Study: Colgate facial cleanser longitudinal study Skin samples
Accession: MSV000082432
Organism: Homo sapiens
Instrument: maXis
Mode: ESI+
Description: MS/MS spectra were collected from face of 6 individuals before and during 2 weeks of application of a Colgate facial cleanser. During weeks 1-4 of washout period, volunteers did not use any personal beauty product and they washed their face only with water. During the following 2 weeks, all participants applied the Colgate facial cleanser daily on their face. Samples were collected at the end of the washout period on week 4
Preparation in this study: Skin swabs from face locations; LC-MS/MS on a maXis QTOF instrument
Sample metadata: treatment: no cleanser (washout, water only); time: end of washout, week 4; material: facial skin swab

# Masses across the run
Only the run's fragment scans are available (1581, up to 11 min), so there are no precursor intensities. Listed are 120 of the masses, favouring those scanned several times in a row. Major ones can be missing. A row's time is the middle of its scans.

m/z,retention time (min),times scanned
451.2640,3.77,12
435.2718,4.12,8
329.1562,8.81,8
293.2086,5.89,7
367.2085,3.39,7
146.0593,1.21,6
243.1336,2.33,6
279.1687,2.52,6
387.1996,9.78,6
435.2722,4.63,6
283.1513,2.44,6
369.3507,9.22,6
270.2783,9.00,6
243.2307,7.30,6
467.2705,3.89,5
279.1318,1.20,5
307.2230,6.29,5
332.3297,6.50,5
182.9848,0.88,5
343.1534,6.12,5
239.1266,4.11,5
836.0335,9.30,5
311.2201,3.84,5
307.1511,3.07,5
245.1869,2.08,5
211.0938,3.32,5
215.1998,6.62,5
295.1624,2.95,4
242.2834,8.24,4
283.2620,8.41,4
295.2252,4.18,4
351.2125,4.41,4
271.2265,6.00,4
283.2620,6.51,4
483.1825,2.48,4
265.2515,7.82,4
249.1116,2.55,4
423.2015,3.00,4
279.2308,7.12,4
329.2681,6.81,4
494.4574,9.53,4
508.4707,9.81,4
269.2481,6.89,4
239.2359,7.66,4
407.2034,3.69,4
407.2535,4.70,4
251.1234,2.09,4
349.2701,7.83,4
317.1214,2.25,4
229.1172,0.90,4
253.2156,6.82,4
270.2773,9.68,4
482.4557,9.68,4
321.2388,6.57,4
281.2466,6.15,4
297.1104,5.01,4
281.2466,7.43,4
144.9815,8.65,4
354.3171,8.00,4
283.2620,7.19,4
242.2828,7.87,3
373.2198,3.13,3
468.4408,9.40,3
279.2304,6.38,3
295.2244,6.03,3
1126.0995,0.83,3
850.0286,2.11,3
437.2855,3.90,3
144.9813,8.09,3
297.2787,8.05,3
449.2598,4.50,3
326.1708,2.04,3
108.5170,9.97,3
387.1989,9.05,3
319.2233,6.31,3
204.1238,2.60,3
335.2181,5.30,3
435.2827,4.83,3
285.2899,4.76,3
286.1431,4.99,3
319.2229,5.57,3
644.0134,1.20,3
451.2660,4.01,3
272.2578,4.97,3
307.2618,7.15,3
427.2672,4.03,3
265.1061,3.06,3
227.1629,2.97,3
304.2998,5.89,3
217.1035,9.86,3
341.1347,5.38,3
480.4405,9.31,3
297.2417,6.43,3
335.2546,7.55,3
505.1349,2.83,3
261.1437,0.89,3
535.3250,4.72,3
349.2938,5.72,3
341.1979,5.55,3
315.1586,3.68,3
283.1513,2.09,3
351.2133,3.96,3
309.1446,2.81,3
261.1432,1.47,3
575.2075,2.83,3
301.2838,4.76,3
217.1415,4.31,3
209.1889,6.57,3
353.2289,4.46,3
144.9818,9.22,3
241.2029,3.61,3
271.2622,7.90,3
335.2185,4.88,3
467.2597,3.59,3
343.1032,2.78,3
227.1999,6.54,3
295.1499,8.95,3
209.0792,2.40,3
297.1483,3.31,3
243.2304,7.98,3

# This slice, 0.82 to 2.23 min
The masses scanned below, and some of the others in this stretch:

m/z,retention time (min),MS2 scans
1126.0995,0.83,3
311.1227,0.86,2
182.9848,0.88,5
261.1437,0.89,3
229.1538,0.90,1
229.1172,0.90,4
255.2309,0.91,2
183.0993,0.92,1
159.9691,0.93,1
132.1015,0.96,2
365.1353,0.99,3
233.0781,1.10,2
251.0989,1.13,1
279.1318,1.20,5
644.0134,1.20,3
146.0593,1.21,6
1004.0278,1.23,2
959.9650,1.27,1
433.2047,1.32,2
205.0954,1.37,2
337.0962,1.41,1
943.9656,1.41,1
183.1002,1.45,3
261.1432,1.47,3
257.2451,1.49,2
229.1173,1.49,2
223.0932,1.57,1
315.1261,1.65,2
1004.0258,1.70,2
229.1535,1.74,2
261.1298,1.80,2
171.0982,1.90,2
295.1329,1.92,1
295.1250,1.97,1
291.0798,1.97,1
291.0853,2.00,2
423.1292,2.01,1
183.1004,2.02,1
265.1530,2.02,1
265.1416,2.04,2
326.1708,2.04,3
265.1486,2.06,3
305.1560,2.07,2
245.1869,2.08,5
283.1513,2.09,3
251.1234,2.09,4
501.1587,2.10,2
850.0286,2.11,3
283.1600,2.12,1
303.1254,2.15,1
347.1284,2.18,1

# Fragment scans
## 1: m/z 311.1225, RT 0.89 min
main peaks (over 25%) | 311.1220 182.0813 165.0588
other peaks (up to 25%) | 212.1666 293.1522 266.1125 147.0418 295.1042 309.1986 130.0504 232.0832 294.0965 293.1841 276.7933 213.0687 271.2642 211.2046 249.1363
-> [M+H]+ of C14H18N2O6; a weak lead is Glutamyltyrosine, NC(CCC(=O)NC(Cc1ccc(O)cc1)C(=O)O)C(=O)O or something close to it.

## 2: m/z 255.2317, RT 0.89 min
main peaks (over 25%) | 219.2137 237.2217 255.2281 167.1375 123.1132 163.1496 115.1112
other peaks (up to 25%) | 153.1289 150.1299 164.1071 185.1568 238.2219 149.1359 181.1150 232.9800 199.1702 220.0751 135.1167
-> Ion C16H31O2+, likely [M+H]+ of C16H30O2; structure open.

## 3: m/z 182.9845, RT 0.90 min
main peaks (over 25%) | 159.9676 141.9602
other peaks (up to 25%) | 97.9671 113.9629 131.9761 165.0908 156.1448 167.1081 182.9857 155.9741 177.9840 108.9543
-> Reads as inorganic or metal-containing ion.

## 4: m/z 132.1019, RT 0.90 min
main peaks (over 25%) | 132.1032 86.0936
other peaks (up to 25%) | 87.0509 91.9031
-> Ion formula C6H14NO2+; adduct and structure open.

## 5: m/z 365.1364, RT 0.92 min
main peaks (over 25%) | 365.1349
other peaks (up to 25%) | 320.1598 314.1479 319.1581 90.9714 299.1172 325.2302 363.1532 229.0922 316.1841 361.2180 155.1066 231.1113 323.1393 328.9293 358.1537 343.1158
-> Best ion formula, uncertain: C20H22NaO5+. This ion alone may not settle the call.

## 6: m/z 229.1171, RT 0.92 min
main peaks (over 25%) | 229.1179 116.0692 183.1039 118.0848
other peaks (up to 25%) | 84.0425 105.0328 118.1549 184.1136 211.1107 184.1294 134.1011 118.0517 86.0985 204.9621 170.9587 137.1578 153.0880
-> Best ion formula, uncertain: C10H17N2O4+. A better scan would help confirm this.

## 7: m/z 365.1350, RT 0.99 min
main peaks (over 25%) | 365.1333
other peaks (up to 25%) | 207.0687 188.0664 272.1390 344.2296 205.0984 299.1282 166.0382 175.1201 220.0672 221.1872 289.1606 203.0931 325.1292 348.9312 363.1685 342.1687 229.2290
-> Best ion formula, uncertain: C20H22NaO5+. This ion alone may not settle the call.

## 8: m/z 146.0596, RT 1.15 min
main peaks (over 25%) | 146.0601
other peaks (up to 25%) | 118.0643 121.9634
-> Best ion formula, uncertain: C9H8NO+. A better scan would help confirm this.
Peaks: 118.0643 C8H8N+; 146.0601 precursor

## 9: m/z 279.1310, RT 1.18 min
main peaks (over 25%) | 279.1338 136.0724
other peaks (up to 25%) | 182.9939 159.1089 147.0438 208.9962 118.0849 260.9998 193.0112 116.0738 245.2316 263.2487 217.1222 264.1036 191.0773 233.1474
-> Best ion formula, uncertain: C14H19N2O4+. A better scan would help confirm this.

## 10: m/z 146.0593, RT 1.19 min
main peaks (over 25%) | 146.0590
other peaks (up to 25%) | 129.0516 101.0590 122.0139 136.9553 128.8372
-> Best ion formula, uncertain: C9H8NO+.

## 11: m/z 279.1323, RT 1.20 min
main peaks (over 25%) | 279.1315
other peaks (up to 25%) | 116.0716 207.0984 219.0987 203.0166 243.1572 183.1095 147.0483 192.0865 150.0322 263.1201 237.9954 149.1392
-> Best ion formula, uncertain: C14H19N2O4+. A better scan would help confirm this.

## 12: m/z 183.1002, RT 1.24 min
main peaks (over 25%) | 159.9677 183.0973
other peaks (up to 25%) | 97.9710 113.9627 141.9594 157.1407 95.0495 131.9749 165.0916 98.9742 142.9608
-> Reads as inorganic or metal-containing ion.

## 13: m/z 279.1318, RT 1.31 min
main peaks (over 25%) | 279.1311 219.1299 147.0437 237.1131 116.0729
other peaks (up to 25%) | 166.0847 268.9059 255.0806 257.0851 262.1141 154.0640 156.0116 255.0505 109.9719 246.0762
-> Best ion formula, uncertain: C14H19N2O4+. A better scan would help confirm this.

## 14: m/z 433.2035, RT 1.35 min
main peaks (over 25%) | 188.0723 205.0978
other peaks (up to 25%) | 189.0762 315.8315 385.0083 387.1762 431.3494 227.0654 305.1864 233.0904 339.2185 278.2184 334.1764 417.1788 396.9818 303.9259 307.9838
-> Best ion formula, uncertain: C21H29N4O6+. A better scan would help confirm this.

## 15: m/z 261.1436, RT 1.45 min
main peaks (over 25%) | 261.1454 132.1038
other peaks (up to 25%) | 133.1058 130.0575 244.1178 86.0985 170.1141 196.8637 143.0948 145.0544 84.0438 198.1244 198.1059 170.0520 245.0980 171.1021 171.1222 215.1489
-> Best ion formula, uncertain: C11H21N2O5+.

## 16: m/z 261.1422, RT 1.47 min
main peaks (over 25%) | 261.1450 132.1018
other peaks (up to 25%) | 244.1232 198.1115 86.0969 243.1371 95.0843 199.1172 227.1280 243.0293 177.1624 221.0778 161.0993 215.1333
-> Ion C11H21N2O5+, likely [M+H]+ of C11H20N2O5; structure open. A better scan would help confirm this.
Ranked candidates for C11H20N2O5 [M+H]+: gamma-Glutamylleucine, CC(C)CC(NC(=O)CCC(N)C(=O)O)C(=O)O (0.29); gamma-Glu-Ile, CCC(C)C(NC(=O)CCC(N)C(=O)O)C(=O)O (0.23); 2-[[(4S)-4-amino-4-carboxybutanoyl]amino]hexanoic acid, CCCCC(NC(=O)CCC(N)C(=O)O)C(=O)O (0.10); not listed (0.38)
Peaks: 86.0969 C5H12N+; 95.0843 C7H11+; 132.1018 C6H14NO2+; 198.1115 C10H16NO3+; 261.1450 precursor

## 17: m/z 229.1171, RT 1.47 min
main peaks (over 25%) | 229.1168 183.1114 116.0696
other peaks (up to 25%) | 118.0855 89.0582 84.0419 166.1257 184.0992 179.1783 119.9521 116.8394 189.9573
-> Ion C10H17N2O4+, likely [M+H]+ of C10H16N2O4; structure open.
Ranked candidates for C10H16N2O4 [M+H]+: Pyroglutamylvaline, CC(C)C(NC(=O)C1CCC(=O)N1)C(=O)O (0.30); 3-(3,6-dioxo-5-propan-2-ylpiperazin-2-yl)propanoic acid, CC(C)C1NC(=O)C(CCC(=O)O)NC1=O (0.11); not listed (0.59)
Peaks: 116.0696 C5H10NO2+; 118.0855 C5H12NO2+; 183.1114 C9H15N2O2+; 229.1168 precursor

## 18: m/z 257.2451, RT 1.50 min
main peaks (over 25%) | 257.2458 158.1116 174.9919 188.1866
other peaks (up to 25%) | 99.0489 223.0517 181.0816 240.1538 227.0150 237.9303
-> Best ion formula, uncertain: C16H33O2+. A better scan would help confirm this. Much of the strong signal is not assigned to this ion.

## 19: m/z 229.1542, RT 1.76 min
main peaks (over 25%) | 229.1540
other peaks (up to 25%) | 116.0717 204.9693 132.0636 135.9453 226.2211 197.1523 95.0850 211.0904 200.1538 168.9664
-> Ion formula C11H21N2O3+; adduct and structure open. A better scan would help confirm this.

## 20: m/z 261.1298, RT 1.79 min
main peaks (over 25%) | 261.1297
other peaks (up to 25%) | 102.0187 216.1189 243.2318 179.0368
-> Best ion formula, uncertain: C10H22NaO6+. This ion alone may not settle the call.

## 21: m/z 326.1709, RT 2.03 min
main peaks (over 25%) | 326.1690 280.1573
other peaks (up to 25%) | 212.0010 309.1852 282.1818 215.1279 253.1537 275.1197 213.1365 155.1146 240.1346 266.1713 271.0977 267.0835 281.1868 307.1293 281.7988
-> Best ion formula, uncertain: C15H24N3O5+. A better scan would help confirm this.

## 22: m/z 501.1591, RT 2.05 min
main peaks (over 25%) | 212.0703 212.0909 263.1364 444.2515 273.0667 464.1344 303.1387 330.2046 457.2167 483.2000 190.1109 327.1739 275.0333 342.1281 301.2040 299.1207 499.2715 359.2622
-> Best ion formula, uncertain: C20H30NaO13+. A better scan would help confirm this.

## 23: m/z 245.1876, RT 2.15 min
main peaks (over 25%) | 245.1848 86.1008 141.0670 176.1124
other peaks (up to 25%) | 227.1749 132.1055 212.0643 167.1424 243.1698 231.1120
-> Ion formula C12H25N2O3+; adduct and structure open. A better scan would help confirm this.

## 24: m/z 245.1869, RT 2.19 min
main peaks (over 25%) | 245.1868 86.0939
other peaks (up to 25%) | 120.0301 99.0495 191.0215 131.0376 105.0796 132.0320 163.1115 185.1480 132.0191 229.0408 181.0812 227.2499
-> Ion formula C12H25N2O3+; adduct and structure open. A better scan would help confirm this.

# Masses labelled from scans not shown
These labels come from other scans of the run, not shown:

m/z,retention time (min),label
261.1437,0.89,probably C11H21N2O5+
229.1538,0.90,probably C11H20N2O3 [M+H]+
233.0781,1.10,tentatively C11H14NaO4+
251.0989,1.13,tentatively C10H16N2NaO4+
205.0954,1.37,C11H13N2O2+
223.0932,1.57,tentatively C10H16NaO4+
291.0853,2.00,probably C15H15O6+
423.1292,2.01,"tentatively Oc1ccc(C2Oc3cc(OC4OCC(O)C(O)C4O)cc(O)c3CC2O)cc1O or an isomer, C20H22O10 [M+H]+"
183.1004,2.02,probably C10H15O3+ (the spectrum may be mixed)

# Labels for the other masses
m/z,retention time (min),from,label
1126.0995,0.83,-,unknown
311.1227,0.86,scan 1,"tentatively Glutamyltyrosine or an isomer, C14H18N2O6 [M+H]+"
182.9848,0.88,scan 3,probably an inorganic or metal-containing ion
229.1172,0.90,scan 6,tentatively C10H17N2O4+
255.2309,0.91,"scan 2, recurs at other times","probably C16H30O2 [M+H]+ (perhaps background, or a peak's tail)"
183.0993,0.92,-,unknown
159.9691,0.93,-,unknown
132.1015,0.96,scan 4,probably C6H14NO2+
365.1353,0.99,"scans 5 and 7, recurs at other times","tentatively C20H22NaO5+ (perhaps background, or a peak's tail)"
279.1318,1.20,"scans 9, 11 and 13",tentatively C14H19N2O4+
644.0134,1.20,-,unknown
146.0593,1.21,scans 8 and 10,tentatively C9H8NO+
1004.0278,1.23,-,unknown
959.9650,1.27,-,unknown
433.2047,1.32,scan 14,tentatively C21H29N4O6+
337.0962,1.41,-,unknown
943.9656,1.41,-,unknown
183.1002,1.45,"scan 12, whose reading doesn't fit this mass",unknown
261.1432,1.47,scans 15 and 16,probably C11H20N2O5 [M+H]+
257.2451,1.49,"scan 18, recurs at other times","tentatively C16H33O2+ (the spectrum may be mixed) (perhaps background, or a peak's tail)"
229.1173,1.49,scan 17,probably C10H16N2O4 [M+H]+
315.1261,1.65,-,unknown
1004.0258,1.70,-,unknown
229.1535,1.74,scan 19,probably C11H21N2O3+
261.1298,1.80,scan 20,tentatively C10H22NaO6+
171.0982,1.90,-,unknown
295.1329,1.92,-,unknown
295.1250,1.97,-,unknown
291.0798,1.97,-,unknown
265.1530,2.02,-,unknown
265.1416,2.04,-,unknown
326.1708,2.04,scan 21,tentatively C15H24N3O5+
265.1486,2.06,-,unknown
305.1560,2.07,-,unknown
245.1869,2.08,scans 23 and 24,probably C12H25N2O3+
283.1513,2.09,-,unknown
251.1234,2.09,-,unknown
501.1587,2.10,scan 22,tentatively C20H30NaO13+
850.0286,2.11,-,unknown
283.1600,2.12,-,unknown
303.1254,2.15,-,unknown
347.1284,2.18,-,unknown